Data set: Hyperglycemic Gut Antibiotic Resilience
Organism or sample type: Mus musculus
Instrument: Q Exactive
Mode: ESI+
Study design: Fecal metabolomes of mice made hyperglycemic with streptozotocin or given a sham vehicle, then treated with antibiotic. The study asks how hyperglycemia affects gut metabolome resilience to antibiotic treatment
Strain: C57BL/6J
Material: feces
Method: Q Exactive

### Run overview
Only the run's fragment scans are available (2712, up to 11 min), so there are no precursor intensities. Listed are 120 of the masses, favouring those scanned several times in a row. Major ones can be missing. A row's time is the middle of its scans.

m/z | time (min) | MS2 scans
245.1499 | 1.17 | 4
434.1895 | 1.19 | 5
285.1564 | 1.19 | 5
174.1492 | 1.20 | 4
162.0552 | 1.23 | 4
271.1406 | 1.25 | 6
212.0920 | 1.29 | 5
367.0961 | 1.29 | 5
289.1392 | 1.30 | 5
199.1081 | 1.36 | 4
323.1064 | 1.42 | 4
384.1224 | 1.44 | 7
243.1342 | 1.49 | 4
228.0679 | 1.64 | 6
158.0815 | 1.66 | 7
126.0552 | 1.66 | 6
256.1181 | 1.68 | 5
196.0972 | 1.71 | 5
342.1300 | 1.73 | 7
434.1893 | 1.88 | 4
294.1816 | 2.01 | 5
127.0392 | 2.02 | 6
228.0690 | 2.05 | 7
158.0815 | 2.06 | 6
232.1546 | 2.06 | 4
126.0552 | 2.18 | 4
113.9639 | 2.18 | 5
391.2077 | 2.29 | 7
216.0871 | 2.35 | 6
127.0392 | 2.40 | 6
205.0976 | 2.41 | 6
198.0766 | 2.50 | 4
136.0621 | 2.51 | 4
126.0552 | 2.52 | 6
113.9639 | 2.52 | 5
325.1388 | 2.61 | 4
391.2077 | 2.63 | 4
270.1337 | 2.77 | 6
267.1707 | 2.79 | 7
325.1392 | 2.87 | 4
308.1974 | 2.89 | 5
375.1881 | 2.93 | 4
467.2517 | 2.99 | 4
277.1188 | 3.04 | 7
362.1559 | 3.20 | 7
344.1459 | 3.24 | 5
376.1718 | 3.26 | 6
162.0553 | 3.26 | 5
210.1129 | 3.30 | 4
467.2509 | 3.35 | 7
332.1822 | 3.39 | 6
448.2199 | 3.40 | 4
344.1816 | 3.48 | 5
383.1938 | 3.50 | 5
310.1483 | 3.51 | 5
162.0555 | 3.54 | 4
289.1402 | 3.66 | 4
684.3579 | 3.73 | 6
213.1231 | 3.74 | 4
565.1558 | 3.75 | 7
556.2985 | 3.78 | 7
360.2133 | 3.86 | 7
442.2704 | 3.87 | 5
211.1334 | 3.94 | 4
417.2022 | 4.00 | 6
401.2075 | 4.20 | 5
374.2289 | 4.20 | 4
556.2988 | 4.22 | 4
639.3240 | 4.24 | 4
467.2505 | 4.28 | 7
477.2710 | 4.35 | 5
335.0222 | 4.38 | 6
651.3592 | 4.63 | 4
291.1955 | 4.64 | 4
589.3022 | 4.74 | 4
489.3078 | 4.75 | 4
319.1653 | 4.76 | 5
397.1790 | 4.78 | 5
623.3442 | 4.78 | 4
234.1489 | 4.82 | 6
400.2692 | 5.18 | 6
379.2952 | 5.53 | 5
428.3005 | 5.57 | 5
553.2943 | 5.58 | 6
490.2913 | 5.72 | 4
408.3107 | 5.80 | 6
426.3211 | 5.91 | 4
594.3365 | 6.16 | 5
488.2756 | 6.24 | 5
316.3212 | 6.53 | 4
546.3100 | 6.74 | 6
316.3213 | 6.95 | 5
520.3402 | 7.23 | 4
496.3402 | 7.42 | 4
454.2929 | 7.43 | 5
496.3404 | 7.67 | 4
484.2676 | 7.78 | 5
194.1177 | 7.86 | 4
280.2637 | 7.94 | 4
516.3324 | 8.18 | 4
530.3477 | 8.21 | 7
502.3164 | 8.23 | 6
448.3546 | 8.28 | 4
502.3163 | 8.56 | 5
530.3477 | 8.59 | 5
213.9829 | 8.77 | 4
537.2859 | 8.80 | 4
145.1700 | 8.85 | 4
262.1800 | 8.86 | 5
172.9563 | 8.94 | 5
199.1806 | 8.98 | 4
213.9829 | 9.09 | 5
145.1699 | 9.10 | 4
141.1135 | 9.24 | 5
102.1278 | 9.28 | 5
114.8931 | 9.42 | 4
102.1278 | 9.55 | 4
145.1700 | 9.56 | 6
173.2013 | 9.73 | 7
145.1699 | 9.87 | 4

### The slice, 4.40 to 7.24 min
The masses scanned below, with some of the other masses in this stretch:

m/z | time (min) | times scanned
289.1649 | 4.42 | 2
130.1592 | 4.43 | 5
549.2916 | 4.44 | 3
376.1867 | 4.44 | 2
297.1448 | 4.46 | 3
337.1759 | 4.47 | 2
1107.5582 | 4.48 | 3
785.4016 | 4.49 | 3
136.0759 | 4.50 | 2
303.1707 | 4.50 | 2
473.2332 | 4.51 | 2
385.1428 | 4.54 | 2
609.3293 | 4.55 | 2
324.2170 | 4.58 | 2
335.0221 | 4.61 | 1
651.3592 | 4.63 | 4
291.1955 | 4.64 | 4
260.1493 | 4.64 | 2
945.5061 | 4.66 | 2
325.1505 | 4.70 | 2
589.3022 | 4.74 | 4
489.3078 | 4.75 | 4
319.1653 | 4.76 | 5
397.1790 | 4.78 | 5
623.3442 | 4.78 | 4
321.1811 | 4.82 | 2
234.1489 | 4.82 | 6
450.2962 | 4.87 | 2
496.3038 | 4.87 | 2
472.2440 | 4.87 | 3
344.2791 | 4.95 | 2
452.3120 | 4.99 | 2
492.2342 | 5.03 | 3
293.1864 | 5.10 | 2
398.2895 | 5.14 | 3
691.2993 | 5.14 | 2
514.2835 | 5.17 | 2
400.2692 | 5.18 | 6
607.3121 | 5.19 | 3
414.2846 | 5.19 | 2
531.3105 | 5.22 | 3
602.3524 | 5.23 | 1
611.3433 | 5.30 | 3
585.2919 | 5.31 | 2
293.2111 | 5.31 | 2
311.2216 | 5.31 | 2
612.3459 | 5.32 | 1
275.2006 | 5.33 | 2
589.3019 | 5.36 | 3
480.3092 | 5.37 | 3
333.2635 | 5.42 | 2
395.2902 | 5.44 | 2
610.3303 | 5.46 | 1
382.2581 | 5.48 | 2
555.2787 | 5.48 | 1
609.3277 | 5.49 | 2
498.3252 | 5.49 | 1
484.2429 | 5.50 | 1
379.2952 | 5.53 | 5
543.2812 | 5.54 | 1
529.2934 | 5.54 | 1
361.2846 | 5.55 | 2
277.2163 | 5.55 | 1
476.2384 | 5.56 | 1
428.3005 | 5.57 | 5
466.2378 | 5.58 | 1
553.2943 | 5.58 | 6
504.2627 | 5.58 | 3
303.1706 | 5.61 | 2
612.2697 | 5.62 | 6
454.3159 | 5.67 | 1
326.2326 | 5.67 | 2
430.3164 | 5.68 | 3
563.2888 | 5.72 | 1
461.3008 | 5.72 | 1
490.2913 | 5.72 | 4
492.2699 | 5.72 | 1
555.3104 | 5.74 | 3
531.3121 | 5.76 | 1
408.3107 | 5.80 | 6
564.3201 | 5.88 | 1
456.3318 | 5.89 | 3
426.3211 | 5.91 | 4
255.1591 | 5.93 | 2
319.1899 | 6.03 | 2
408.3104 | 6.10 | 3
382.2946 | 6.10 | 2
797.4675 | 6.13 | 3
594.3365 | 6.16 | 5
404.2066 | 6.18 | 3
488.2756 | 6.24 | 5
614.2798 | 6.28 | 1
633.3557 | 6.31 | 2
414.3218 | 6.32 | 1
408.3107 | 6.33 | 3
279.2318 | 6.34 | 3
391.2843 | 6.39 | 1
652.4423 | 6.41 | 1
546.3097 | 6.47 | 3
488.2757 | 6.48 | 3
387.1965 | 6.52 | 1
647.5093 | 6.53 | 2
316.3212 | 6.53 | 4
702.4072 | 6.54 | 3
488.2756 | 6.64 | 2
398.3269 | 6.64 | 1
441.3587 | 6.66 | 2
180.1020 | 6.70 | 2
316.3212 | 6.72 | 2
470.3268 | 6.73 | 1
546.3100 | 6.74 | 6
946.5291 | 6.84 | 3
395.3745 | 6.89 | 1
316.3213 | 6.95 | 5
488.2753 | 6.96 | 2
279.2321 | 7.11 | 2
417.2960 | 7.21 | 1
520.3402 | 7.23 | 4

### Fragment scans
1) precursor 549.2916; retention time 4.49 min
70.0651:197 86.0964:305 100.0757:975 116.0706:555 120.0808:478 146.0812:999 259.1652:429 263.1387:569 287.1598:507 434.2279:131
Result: Likely formula C27H40N4O8 ([M+H]+, ion C27H41N4O8+). Class: Carboxylic acids and derivatives.
Assigned peaks: m/z 70.0651 C4H8N+; m/z 86.0964 C5H12N+; m/z 100.0757 C5H10NO+; m/z 116.0706 C5H10NO2+; m/z 120.0808 C8H10N+; m/z 146.0812 C6H12NO3+; m/z 259.1652 C12H23N2O4+; m/z 263.1387 C14H19N2O3+; m/z 287.1598 C13H23N2O5+; m/z 434.2279 C22H32N3O6+

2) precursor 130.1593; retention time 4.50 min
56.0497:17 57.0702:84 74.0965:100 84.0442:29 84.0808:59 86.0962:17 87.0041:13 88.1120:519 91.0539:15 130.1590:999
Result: Ion formula C8H20N+; adduct and structure open.
Assigned peaks: m/z 57.0702 C4H9+; m/z 74.0965 C4H12N+; m/z 88.1120 C5H14N+; m/z 130.1590 C8H20N+ precursor

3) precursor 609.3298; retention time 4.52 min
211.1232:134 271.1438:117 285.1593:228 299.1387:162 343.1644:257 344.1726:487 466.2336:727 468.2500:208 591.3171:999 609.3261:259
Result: Likely formula C33H44N4O7 ([M+H]+, ion C33H45N4O7+). Class: Tetrapyrroles and derivatives.
Assigned peaks: m/z 211.1232 C14H15N2+; m/z 271.1438 C16H19N2O2+; m/z 285.1593 C17H21N2O2+; m/z 299.1387 C17H19N2O3+; m/z 343.1644 C19H23N2O4+; m/z 344.1726 C19H24N2O4+•; m/z 466.2336 C26H32N3O5+; m/z 468.2500 C26H34N3O5+; m/z 591.3171 C33H43N4O6+; m/z 609.3261 C33H45N4O7+ precursor

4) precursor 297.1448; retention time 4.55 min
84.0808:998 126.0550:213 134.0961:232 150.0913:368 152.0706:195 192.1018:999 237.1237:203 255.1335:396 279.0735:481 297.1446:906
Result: Likely formula C14H20N2O5 ([M+H]+, ion C14H21N2O5+). Class: Carboxylic acids and derivatives.
Ranked candidates for C14H20N2O5 [M+H]+: CC(=O)NC(CCCCNCC(=O)c1ccco1)C(=O)O (in silico) 11%; CC(=O)NC(CCCCn1cc(O)c(=O)cc1C)C(=O)O (in silico) 3%; something else 86%
Assigned peaks: m/z 84.0808 C5H10N+; m/z 126.0550 C6H8NO2+; m/z 134.0961 C9H12N+; m/z 150.0913 C9H12NO+; m/z 152.0706 C8H10NO2+; m/z 192.1018 C11H14NO2+; m/z 237.1237 C12H17N2O3+; m/z 255.1335 C12H19N2O4+; m/z 297.1446 C14H21N2O5+ precursor

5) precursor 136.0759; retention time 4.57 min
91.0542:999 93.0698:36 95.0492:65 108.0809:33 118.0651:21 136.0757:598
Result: Ion formula C8H10NO+; adduct and structure open. Possibly formed in the source.
Assigned peaks: m/z 91.0542 C7H7+; m/z 95.0492 C6H7O+; m/z 136.0757 C8H10NO+ precursor

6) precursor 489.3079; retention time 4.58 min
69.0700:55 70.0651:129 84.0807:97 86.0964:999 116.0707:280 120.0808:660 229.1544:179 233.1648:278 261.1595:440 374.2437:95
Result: Likely formula C26H40N4O5 ([M+H]+, ion C26H41N4O5+).
Ranked candidates for C26H40N4O5 [M+H]+: CCC(C)C(N)C(=O)NC(Cc1ccccc1)C(=O)NC(C(=O)N1CCCC1C(=O)O)C(C)CC (in silico) 9%; CCC(C)C(N)C(=O)NC(Cc1ccccc1)C(=O)NC(CC(C)C)C(=O)N1CCCC1C(=O)O (in silico) 3%; CCC(C)C(NC(=O)C(Cc1ccccc1)NC(=O)C(N)CC(C)C)C(=O)N1CCCC1C(=O)O (in silico) 3%; something else 85%
Assigned peaks: m/z 69.0700 C5H9+; m/z 70.0651 C4H8N+; m/z 84.0807 C5H10N+; m/z 86.0964 C5H12N+; m/z 116.0707 C5H10NO2+; m/z 120.0808 C8H10N+; m/z 229.1544 C11H21N2O3+; m/z 233.1648 C14H21N2O+; m/z 261.1595 C15H21N2O2+; m/z 374.2437 C21H32N3O3+

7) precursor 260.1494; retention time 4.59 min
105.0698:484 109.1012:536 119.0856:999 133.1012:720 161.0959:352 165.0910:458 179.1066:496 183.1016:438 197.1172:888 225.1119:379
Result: Ion formula C12H22NO5+; adduct and structure open.
Assigned peaks: m/z 105.0698 C8H9+; m/z 109.1012 C8H13+; m/z 119.0856 C9H11+; m/z 133.1012 C10H13+; m/z 161.0959 C11H13O+; m/z 165.0910 C10H13O2+; m/z 179.1066 C11H15O2+; m/z 183.1016 C10H15O3+; m/z 197.1172 C11H17O3+; m/z 225.1119 C12H17O4+

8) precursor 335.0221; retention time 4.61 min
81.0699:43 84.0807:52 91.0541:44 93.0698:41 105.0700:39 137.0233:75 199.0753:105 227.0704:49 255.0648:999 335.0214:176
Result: Likely formula C15H10O7S ([M+H]+, ion C15H11O7S+).
Ranked candidates for C15H10O7S [M+H]+: [3-(4-hydroxyphenyl)-4-oxochromen-7-yl] hydrogen sulfate, O=c1c(-c2ccc(O)cc2)coc2cc(OS(=O)(=O)O)ccc12 19%; Daidzein 4'-sulfate, O=c1c(-c2ccc(OS(=O)(=O)O)cc2)coc2cc(O)ccc12 12%; something else 69%
Assigned peaks: m/z 91.0541 C7H7+; m/z 137.0233 C7H5O3+; m/z 199.0753 C13H11O2+; m/z 227.0704 C14H11O3+; m/z 255.0648 C15H11O4+; m/z 335.0214 C15H11O7S+ precursor

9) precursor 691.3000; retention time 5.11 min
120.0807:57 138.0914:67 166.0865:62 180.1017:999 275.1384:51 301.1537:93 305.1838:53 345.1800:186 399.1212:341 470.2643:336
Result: Small ions: 166.0865 C9H12NO2+, 138.0914 C8H12NO+, 120.0807 C8H10N+.

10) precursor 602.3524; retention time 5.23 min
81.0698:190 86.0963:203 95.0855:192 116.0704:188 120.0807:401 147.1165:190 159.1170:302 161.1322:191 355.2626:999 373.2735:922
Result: Ion formula C30H52NO11+; adduct and structure open.
Assigned peaks: m/z 81.0698 C6H9+; m/z 95.0855 C7H11+; m/z 147.1165 C11H15+; m/z 159.1170 C12H15+; m/z 161.1322 C12H17+; m/z 373.2735 C24H37O3+

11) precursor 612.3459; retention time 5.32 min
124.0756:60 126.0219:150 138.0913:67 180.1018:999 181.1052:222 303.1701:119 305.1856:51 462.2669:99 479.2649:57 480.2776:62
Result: Small ions: 138.0913 C8H12NO+, 124.0756 C7H10NO+.

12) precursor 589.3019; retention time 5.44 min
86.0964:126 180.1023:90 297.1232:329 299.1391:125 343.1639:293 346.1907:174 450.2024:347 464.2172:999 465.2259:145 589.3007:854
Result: Likely formula C33H40N4O6 ([M+H]+, ion C33H41N4O6+).
Ranked candidates for C33H40N4O6 [M+H]+: CC=C1C(=Cc2[nH]c(C=C3N=C(CC4NC(=O)C(CC)=C4C)C(C)=C3CCC(=O)O)c(CCC(=O)O)c2C)NC(=O)C1C (in silico) 12%; something else 88%
Assigned peaks: m/z 86.0964 C5H12N+; m/z 180.1023 C10H14NO2+; m/z 297.1232 C17H17N2O3+; m/z 299.1391 C17H19N2O3+; m/z 343.1639 C19H23N2O4+; m/z 346.1907 C22H24N3O+; m/z 450.2024 C25H28N3O5+; m/z 464.2172 C26H30N3O5+; m/z 465.2259 C28H33O6+; m/z 589.3007 C33H41N4O6+ precursor

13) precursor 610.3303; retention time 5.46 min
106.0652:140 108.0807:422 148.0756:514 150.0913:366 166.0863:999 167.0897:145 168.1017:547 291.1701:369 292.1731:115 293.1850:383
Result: Ion formula probably C33H45N4O7+. What was isolated is the M+1 isotope of that ion.

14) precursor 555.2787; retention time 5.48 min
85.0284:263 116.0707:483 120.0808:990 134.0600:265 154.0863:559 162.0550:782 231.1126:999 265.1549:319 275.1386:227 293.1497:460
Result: Ion formula probably C29H39N4O7+.
Assigned peaks: m/z 85.0284 C4H5O2+; m/z 116.0707 C5H10NO2+; m/z 120.0808 C8H10N+; m/z 134.0600 C8H8NO+; m/z 154.0863 C8H12NO2+; m/z 162.0550 C9H8NO2+; m/z 231.1126 C13H15N2O2+; m/z 265.1549 C14H21N2O3+; m/z 275.1386 C15H19N2O3+; m/z 293.1497 C15H21N2O4+

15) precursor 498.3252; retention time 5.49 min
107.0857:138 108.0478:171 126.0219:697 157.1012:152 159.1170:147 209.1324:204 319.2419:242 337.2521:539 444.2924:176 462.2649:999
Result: Ion formula probably C27H48NO5S+.
Ranked candidates for C27H47NO5S [M+H]+: CC(CCC(=O)NCCS(=O)(=O)O)C1CCC2C3CC(C)C4CC(O)CCC4(C)C3CCC12C 5%; CC1CCC2(C)C(C1)CC(O)C1C2CCC2(C)C(C(C)CCC(=O)NCCS(=O)(=O)O)CCC12 4%; COC1CCC2(C)C(CCC3C2CCC2(C)C(C(C)CCC(=O)NCCS(=O)(=O)O)CCC32)C1 (in silico) 4%; CC1CC2CC(O)CCC2(C)C2CCC3(C)C(C(C)CCC(=O)NCCS(=O)(=O)O)CCC3C12 (in silico) 4%; CC(CCC(=O)NCCS(=O)(=O)O)C1CCC2C1(C)CCC1C3(C)CCCCC3CC(O)C12C 4%; something else 79%
Assigned peaks: m/z 107.0857 C8H11+; m/z 108.0478 C3H10NOS+; m/z 126.0219 C2H8NO3S+; m/z 157.1012 C12H13+; m/z 159.1170 C12H15+; m/z 209.1324 C16H17+; m/z 319.2419 C24H31+; m/z 337.2521 C24H33O+; m/z 444.2924 C27H42NO2S+

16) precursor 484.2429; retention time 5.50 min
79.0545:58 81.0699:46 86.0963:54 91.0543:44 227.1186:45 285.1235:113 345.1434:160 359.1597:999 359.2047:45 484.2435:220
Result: Small ions: 86.0963 C5H12N+, 79.0545 C6H7+.

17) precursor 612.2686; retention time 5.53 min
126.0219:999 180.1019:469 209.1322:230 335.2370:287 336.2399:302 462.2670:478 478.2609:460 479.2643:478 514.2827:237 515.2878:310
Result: Ion formula probably C26H47N2O10S2+. What was isolated is the M+1 isotope of that ion.

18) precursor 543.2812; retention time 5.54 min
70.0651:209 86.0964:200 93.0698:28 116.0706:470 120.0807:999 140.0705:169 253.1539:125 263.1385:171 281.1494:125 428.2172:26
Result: Small ions: 140.0705 C7H10NO2+, 120.0807 C8H10N+, 116.0706 C5H10NO2+, 86.0964 C5H12N+, 70.0651 C4H8N+. Possible markers: 120.0807 (phenylalanine immonium), 86.0964 (leucine or isoleucine immonium), 70.0651 (proline immonium). Ranked ion formulas (unconfirmed): C28H39N4O7+, score 0.16.

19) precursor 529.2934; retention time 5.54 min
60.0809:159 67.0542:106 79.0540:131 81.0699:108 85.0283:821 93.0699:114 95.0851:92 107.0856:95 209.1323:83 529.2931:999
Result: Small ions: 107.0856 C8H11+, 95.0851 C7H11+, 93.0699 C7H9+, 85.0283 C4H5O2+, 81.0699 C6H9+, 79.0540 C6H7+, 67.0542 C5H7+, 60.0809 C3H10N+. Possible markers: 85.0283 (the acylcarnitine marker). Ranked ion formulas (unconfirmed): C26H45N2O7S+, score 0.17.

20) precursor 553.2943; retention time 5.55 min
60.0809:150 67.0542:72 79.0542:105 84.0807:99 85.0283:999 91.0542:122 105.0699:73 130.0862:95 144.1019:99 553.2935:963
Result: Ranked ion formulas (unconfirmed): C28H45N2O7S+, score 0.51. Assuming C28H45N2O7S+: assigned ions: 144.1019 C7H14NO2+, 130.0862 C6H12NO2+, 105.0699 C8H9+, 91.0542 C7H7+, 85.0283 C4H5O2+, 84.0807 C5H10N+, 79.0542 C6H7+, 67.0542 C5H7+, 60.0809 C3H10N+.

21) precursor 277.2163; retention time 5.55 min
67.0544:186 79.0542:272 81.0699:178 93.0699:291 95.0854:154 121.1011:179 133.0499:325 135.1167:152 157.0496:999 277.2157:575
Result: Ion formula C18H29O2+; adduct and structure open.
Assigned peaks: m/z 67.0544 C5H7+; m/z 79.0542 C6H7+; m/z 81.0699 C6H9+; m/z 93.0699 C7H9+; m/z 95.0854 C7H11+; m/z 121.1011 C9H13+; m/z 135.1167 C10H15+; m/z 277.2157 C18H29O2+ precursor

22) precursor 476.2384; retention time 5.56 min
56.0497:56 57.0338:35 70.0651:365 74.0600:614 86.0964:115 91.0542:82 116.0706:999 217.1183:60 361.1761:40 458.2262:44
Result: Ion formula probably C24H34N3O7+. Class: Carboxylic acids and derivatives.
Assigned peaks: m/z 56.0497 C3H6N+; m/z 70.0651 C4H8N+; m/z 74.0600 C3H8NO+; m/z 86.0964 C5H12N+; m/z 91.0542 C7H7+; m/z 116.0706 C5H10NO2+; m/z 217.1183 C9H17N2O4+; m/z 361.1761 C19H25N2O5+

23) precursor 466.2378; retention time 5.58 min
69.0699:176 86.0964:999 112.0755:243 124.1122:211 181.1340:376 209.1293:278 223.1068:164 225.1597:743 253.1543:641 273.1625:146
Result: Small ions: 124.1122 C8H14N+, 112.0755 C6H10NO+, 86.0964 C5H12N+, 69.0699 C5H9+. Possible markers: 86.0964 (leucine or isoleucine immonium). Ranked ion formulas (unconfirmed): C23H36N3O5S+, score 0.37.

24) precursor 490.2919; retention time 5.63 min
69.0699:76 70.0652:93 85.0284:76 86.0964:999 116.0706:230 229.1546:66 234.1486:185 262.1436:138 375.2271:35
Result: Likely formula C26H39N3O6 ([M+H]+, ion C26H40N3O6+). Class: Carboxylic acids and derivatives.
Assigned peaks: m/z 69.0699 C5H9+; m/z 70.0652 C4H8N+; m/z 85.0284 C4H5O2+; m/z 86.0964 C5H12N+; m/z 116.0706 C5H10NO2+; m/z 229.1546 C11H21N2O3+; m/z 234.1486 C14H20NO2+; m/z 262.1436 C15H20NO3+

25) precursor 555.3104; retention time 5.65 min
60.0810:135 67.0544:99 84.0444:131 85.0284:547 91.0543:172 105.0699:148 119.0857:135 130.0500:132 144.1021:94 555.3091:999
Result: Ranked ion formulas (unconfirmed): C28H47N2O7S+, score 0.61. Assuming C28H47N2O7S+: assigned product ions: 144.1021 C7H14NO2+, 130.0500 C5H8NO3+, 119.0857 C9H11+, 105.0699 C8H9+, 91.0543 C7H7+, 85.0284 C4H5O2+, 84.0444 C4H6NO+, 67.0544 C5H7+, 60.0810 C3H10N+.

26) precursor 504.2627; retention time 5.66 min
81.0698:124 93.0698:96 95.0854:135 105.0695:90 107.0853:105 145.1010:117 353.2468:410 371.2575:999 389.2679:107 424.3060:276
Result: Ion formula C24H42NO8S+; adduct and structure open.

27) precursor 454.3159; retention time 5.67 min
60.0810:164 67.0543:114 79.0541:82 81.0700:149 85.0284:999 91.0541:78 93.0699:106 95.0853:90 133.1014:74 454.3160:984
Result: Fragments are those of a acylcarnitine. Mass fits CAR 18:3;O2, C25H43NO6, as [M+H]+.
Assigned peaks: m/z 60.0810 C3H10N+; m/z 67.0543 C5H7+; m/z 79.0541 C6H7+; m/z 81.0700 C6H9+; m/z 85.0284 C4H5O2+; m/z 91.0541 C7H7+; m/z 93.0699 C7H9+; m/z 95.0853 C7H11+; m/z 133.1014 C10H13+; m/z 454.3160 C25H44NO6+ precursor

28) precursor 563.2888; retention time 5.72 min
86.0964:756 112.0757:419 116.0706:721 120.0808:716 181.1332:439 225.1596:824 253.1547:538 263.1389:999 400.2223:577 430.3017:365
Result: Likely formula C28H42N4O6S ([M+H]+, ion C28H43N4O6S+).
Assigned peaks: m/z 86.0964 C5H12N+; m/z 112.0757 C6H10NO+; m/z 116.0706 C5H10NO2+; m/z 120.0808 C8H10N+; m/z 181.1332 C10H17N2O+; m/z 225.1596 C12H21N2O2+; m/z 253.1547 C13H21N2O3+; m/z 263.1389 C14H19N2O3+; m/z 400.2223 C22H30N3O4+; m/z 430.3017 C26H42N2OS+•

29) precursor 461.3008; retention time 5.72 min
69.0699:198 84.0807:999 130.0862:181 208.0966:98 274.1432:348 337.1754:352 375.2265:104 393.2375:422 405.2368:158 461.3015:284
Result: Likely formula C26H40N2O5 ([M+H]+, ion C26H41N2O5+).
Assigned peaks: m/z 69.0699 C5H9+; m/z 84.0807 C5H10N+; m/z 130.0862 C6H12NO2+; m/z 208.0966 C11H14NO3+; m/z 274.1432 C16H20NO3+; m/z 337.1754 C17H25N2O5+; m/z 375.2265 C21H31N2O4+; m/z 393.2375 C21H33N2O5+; m/z 405.2368 C22H33N2O5+; m/z 461.3015 C26H41N2O5+ precursor

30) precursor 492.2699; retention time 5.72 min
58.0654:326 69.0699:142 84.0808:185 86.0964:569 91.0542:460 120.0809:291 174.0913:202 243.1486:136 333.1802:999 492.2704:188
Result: Comes out with scan 27, and together they fit one molecule, C25H43NO6, as [M+H]+ there and [M+K]+ here. Without that clue: Ion formula probably C25H38N3O7+.
Assigned peaks: m/z 58.0654 C3H8N+; m/z 69.0699 C5H9+; m/z 84.0808 C5H10N+; m/z 86.0964 C5H12N+; m/z 91.0542 C7H7+; m/z 120.0809 C8H10N+; m/z 174.0913 C11H12NO+; m/z 243.1486 C15H19N2O+; m/z 333.1802 C18H25N2O4+; m/z 492.2704 C25H38N3O7+ precursor

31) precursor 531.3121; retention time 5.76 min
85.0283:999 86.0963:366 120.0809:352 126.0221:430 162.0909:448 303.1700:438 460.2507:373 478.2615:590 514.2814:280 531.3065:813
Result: Small ions: 120.0809 C8H10N+, 86.0963 C5H12N+, 85.0283 C4H5O2+. Possible markers: 120.0809 (phenylalanine immonium), 86.0963 (leucine or isoleucine immonium). Ranked ion formulas (unconfirmed): C26H47N2O7S+, score 0.14.

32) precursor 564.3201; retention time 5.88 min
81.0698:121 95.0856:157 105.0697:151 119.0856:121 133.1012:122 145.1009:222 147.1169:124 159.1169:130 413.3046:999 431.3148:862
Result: Likely formula C27H46O9S ([M+NH4]+, ion C27H50NO9S+).

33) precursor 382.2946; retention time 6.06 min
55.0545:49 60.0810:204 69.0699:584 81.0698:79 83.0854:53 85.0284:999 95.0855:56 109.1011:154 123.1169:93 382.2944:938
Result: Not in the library, but it fragments like CAR 18:2 offset by -42.0470 = -C3H6. Likely C22H39NO4, observed as [M+H]+. Suggests C3H6 fewer (shorter chain). The link is tentative.
Assigned peaks: m/z 55.0545 C4H7+; m/z 60.0810 C3H10N+; m/z 69.0699 C5H9+; m/z 81.0698 C6H9+; m/z 83.0854 C6H11+; m/z 85.0284 C4H5O2+; m/z 95.0855 C7H11+; m/z 109.1011 C8H13+; m/z 123.1169 C9H15+; m/z 382.2944 C22H40NO4+ precursor

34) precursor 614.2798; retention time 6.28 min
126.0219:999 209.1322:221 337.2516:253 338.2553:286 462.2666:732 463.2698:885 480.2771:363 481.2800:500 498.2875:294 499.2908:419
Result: No annotation.

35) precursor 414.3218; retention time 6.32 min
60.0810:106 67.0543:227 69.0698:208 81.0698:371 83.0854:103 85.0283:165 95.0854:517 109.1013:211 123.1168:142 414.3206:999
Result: Ion formula C23H44NO5+; adduct and structure open.
Assigned peaks: m/z 60.0810 C3H10N+; m/z 67.0543 C5H7+; m/z 69.0698 C5H9+; m/z 81.0698 C6H9+; m/z 83.0854 C6H11+; m/z 85.0283 C4H5O2+; m/z 95.0854 C7H11+; m/z 109.1013 C8H13+; m/z 123.1168 C9H15+; m/z 414.3206 C23H44NO5+ precursor

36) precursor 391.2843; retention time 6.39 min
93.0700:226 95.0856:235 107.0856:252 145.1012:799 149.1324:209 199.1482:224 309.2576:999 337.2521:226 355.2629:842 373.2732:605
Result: Likely formula C24H38O4 ([M+H]+, ion C24H39O4+).
Assigned peaks: m/z 93.0700 C7H9+; m/z 95.0856 C7H11+; m/z 107.0856 C8H11+; m/z 145.1012 C11H13+; m/z 149.1324 C11H17+; m/z 199.1482 C15H19+; m/z 309.2576 C23H33+; m/z 337.2521 C24H33O+; m/z 355.2629 C24H35O2+; m/z 373.2732 C24H37O3+

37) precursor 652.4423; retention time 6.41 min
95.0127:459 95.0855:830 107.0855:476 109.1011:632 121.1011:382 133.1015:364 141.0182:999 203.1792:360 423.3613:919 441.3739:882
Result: Likely formula C36H58O9 ([M+NH4]+, ion C36H62NO9+).
Assigned peaks: m/z 95.0127 C5H3O2+; m/z 95.0855 C7H11+; m/z 107.0855 C8H11+; m/z 109.1011 C8H13+; m/z 121.1011 C9H13+; m/z 133.1015 C10H13+; m/z 141.0182 C6H5O4+; m/z 203.1792 C15H23+; m/z 423.3613 C30H47O+; m/z 441.3739 C30H49O2+

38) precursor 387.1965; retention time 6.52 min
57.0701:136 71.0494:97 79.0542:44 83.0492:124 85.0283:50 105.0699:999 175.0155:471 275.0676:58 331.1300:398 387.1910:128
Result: Small ions: 105.0699 C8H9+, 85.0283 C4H5O2+, 83.0492 C5H7O+, 71.0494 C4H7O+, 57.0701 C4H9+.

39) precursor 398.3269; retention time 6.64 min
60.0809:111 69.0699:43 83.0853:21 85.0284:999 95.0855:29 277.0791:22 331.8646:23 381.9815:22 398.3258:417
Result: Ion formula C23H44NO4+; adduct and structure open.
Assigned peaks: m/z 60.0809 C3H10N+; m/z 69.0699 C5H9+; m/z 85.0284 C4H5O2+; m/z 398.3258 C23H44NO4+ precursor

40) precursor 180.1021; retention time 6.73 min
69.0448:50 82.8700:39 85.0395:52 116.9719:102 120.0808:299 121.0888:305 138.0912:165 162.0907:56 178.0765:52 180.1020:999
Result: Likely formula C10H13NO2 ([M+H]+, ion C10H14NO2+).
Assigned peaks: m/z 120.0808 C8H10N+; m/z 121.0888 C8H11N+•; m/z 138.0912 C8H12NO+; m/z 162.0907 C10H12NO+; m/z 180.1020 C10H14NO2+ precursor

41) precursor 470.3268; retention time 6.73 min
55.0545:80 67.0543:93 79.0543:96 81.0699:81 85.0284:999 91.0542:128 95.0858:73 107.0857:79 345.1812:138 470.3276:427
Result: Ion formula C29H44NO4+; adduct and structure open.
Assigned peaks: m/z 55.0545 C4H7+; m/z 67.0543 C5H7+; m/z 79.0543 C6H7+; m/z 81.0699 C6H9+; m/z 85.0284 C4H5O2+; m/z 91.0542 C7H7+; m/z 95.0858 C7H11+; m/z 107.0857 C8H11+; m/z 470.3276 C29H44NO4+ precursor

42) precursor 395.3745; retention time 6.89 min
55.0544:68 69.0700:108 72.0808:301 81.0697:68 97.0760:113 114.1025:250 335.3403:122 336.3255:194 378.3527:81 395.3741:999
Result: Likely formula C23H46N4O ([M+H]+, ion C23H47N4O+).
Assigned peaks: m/z 55.0544 C4H7+; m/z 69.0700 C5H9+; m/z 72.0808 C4H10N+; m/z 81.0697 C6H9+; m/z 97.0760 C5H9N2+; m/z 114.1025 C5H12N3+; m/z 336.3255 C22H42NO+; m/z 395.3741 C23H47N4O+ precursor

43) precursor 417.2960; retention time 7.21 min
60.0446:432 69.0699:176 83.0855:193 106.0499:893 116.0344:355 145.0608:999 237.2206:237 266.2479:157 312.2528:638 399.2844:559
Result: Likely formula C21H40N2O6 ([M+H]+, ion C21H41N2O6+).
Ranked candidates for C21H40N2O6 [M+H]+: CCCCCCCCCCCCCC(O)CC(=O)NCC(=O)NC(CO)C(=O)O (in silico) 15%; CC(C)CCCCCCCCCCC(O)CC(=O)NCC(=O)NC(CO)C(=O)O (in silico) 6%; something else 79%
Assigned peaks: m/z 60.0446 C2H6NO+; m/z 69.0699 C5H9+; m/z 83.0855 C6H11+; m/z 106.0499 C3H8NO3+; m/z 116.0344 C4H6NO3+; m/z 145.0608 C5H9N2O3+; m/z 237.2206 C16H29O+; m/z 266.2479 C17H32NO+; m/z 312.2528 C18H34NO3+; m/z 399.2844 C21H39N2O5+

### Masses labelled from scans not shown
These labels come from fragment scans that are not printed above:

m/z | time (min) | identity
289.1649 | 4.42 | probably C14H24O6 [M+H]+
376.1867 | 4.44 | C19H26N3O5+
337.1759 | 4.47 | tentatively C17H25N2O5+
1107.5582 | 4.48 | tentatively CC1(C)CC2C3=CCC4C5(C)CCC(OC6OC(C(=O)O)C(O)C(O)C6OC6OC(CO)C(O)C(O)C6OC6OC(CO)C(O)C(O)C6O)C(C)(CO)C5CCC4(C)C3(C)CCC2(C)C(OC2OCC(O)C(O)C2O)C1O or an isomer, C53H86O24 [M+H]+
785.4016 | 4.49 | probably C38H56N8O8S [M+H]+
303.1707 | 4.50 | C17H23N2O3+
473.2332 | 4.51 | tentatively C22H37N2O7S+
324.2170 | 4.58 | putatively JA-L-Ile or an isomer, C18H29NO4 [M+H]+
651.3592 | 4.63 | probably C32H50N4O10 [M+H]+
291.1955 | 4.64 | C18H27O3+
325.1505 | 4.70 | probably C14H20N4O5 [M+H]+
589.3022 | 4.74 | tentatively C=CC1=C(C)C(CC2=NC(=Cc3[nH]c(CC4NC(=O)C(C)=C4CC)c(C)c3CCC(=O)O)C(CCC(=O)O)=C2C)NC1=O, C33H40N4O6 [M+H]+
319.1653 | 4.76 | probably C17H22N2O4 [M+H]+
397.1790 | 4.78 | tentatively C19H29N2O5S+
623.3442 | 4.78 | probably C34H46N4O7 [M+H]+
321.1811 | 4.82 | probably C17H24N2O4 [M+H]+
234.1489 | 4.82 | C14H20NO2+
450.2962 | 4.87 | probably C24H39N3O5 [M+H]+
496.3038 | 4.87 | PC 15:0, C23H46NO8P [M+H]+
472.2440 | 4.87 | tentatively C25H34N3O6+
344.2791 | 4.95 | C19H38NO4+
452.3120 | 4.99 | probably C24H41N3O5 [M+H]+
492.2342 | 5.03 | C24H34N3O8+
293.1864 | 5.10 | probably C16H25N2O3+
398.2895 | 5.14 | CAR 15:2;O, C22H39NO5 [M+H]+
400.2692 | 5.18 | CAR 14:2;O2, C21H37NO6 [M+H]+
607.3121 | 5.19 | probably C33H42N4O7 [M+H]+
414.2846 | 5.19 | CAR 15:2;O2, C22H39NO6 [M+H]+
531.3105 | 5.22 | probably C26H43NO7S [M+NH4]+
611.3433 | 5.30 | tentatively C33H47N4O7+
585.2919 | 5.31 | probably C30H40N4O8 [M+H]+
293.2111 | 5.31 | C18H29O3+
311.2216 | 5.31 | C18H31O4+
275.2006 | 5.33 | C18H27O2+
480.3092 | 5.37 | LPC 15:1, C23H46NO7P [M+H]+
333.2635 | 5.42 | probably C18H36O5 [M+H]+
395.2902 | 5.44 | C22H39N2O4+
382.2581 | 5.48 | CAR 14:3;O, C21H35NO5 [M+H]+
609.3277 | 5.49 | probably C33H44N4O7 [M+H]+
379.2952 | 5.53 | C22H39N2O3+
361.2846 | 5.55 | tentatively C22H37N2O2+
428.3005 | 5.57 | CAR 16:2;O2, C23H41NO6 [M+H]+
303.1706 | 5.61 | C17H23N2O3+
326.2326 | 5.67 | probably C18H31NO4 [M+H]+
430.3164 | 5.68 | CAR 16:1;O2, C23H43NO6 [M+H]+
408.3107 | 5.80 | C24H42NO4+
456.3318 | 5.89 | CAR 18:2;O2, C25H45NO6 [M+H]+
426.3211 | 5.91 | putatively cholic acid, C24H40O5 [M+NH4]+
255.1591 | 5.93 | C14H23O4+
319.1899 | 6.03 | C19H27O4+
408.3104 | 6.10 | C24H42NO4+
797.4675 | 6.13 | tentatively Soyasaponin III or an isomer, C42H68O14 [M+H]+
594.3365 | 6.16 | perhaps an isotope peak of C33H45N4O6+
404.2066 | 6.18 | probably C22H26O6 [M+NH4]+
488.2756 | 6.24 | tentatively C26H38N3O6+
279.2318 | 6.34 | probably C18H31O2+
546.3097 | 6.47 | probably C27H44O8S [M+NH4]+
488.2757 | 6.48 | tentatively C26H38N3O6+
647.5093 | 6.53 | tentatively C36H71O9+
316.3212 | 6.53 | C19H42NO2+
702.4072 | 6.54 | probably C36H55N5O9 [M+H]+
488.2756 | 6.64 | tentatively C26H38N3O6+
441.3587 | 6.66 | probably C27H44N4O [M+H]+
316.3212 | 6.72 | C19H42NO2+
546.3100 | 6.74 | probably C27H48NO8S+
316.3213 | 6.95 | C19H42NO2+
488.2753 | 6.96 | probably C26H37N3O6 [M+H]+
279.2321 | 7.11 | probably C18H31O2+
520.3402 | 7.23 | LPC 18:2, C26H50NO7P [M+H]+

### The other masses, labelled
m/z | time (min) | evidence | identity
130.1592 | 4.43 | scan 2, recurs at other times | C8H20N+ (perhaps background, or a peak's tail)
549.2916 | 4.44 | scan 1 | probably C27H40N4O8 [M+H]+
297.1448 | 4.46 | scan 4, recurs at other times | probably C14H20N2O5 [M+H]+ (perhaps background, or a peak's tail)
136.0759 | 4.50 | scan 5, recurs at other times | C8H10NO+ (perhaps background, or a peak's tail)
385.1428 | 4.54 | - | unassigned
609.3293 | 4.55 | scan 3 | probably C33H44N4O7 [M+H]+
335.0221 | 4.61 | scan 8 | probably C15H10O7S [M+H]+
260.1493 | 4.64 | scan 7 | C12H22NO5+
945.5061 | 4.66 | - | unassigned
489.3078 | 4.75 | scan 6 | probably C26H40N4O5 [M+H]+
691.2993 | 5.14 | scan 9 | unassigned
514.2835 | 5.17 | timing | probably [M+H]+ of the molecule that gives 531.3105 (C26H43NO7S)
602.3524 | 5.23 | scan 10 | C30H52NO11+
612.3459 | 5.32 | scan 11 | unassigned
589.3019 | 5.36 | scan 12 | probably C33H40N4O6 [M+H]+
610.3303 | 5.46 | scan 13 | perhaps an isotope peak of C33H45N4O7+
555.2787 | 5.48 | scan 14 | tentatively C29H39N4O7+
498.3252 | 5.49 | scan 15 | tentatively C27H48NO5S+
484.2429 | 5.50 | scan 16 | unassigned
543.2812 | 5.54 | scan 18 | unassigned
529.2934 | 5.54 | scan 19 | unassigned
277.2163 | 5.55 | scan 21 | C18H29O2+
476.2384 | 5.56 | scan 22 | tentatively C24H34N3O7+
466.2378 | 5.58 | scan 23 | unassigned
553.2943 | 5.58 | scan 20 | unassigned
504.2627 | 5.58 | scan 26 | probably C24H42NO8S+
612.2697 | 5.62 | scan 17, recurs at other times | perhaps an isotope peak of C26H47N2O10S2+ (perhaps background, or a peak's tail)
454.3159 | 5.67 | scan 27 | CAR 18:3;O2, C25H43NO6 [M+H]+
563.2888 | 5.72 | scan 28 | probably C28H42N4O6S [M+H]+
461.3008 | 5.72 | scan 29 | probably C26H40N2O5 [M+H]+
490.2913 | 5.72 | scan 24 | probably C26H39N3O6 [M+H]+
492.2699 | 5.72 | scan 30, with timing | tentatively C25H38N3O7+, though it may just be [M+K]+ of the molecule that gives 454.3159 (CAR 18:3;O2)
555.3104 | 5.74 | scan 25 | unassigned
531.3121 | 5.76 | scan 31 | unassigned
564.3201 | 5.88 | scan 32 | probably C27H46O9S [M+NH4]+
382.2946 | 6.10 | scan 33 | probably C22H39NO4 [M+H]+
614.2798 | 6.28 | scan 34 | unassigned
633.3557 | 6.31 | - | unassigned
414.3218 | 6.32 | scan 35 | C23H44NO5+
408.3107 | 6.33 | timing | probably [M+NH4]+ of the molecule that gives 391.2843 (C24H38O4)
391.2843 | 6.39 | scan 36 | probably C24H38O4 [M+H]+
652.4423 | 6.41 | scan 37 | probably C36H58O9 [M+NH4]+
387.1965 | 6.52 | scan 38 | unassigned
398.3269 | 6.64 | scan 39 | C23H44NO4+
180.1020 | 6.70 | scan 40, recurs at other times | probably C10H13NO2 [M+H]+ (perhaps background, or a peak's tail)
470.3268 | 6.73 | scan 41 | C29H44NO4+
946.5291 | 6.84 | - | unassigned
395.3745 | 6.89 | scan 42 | probably C23H46N4O [M+H]+
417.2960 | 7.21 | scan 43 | probably C21H40N2O6 [M+H]+

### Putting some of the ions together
- At 5.22 min, 2 masses probably come from one molecule, C26H43NO7S: 531.3105 [M+NH4]+ and 514.2835 [M+H]+.
- At 6.39 min, 2 masses probably come from one molecule, C24H38O4: 391.2843 [M+H]+ and 408.3107 [M+NH4]+.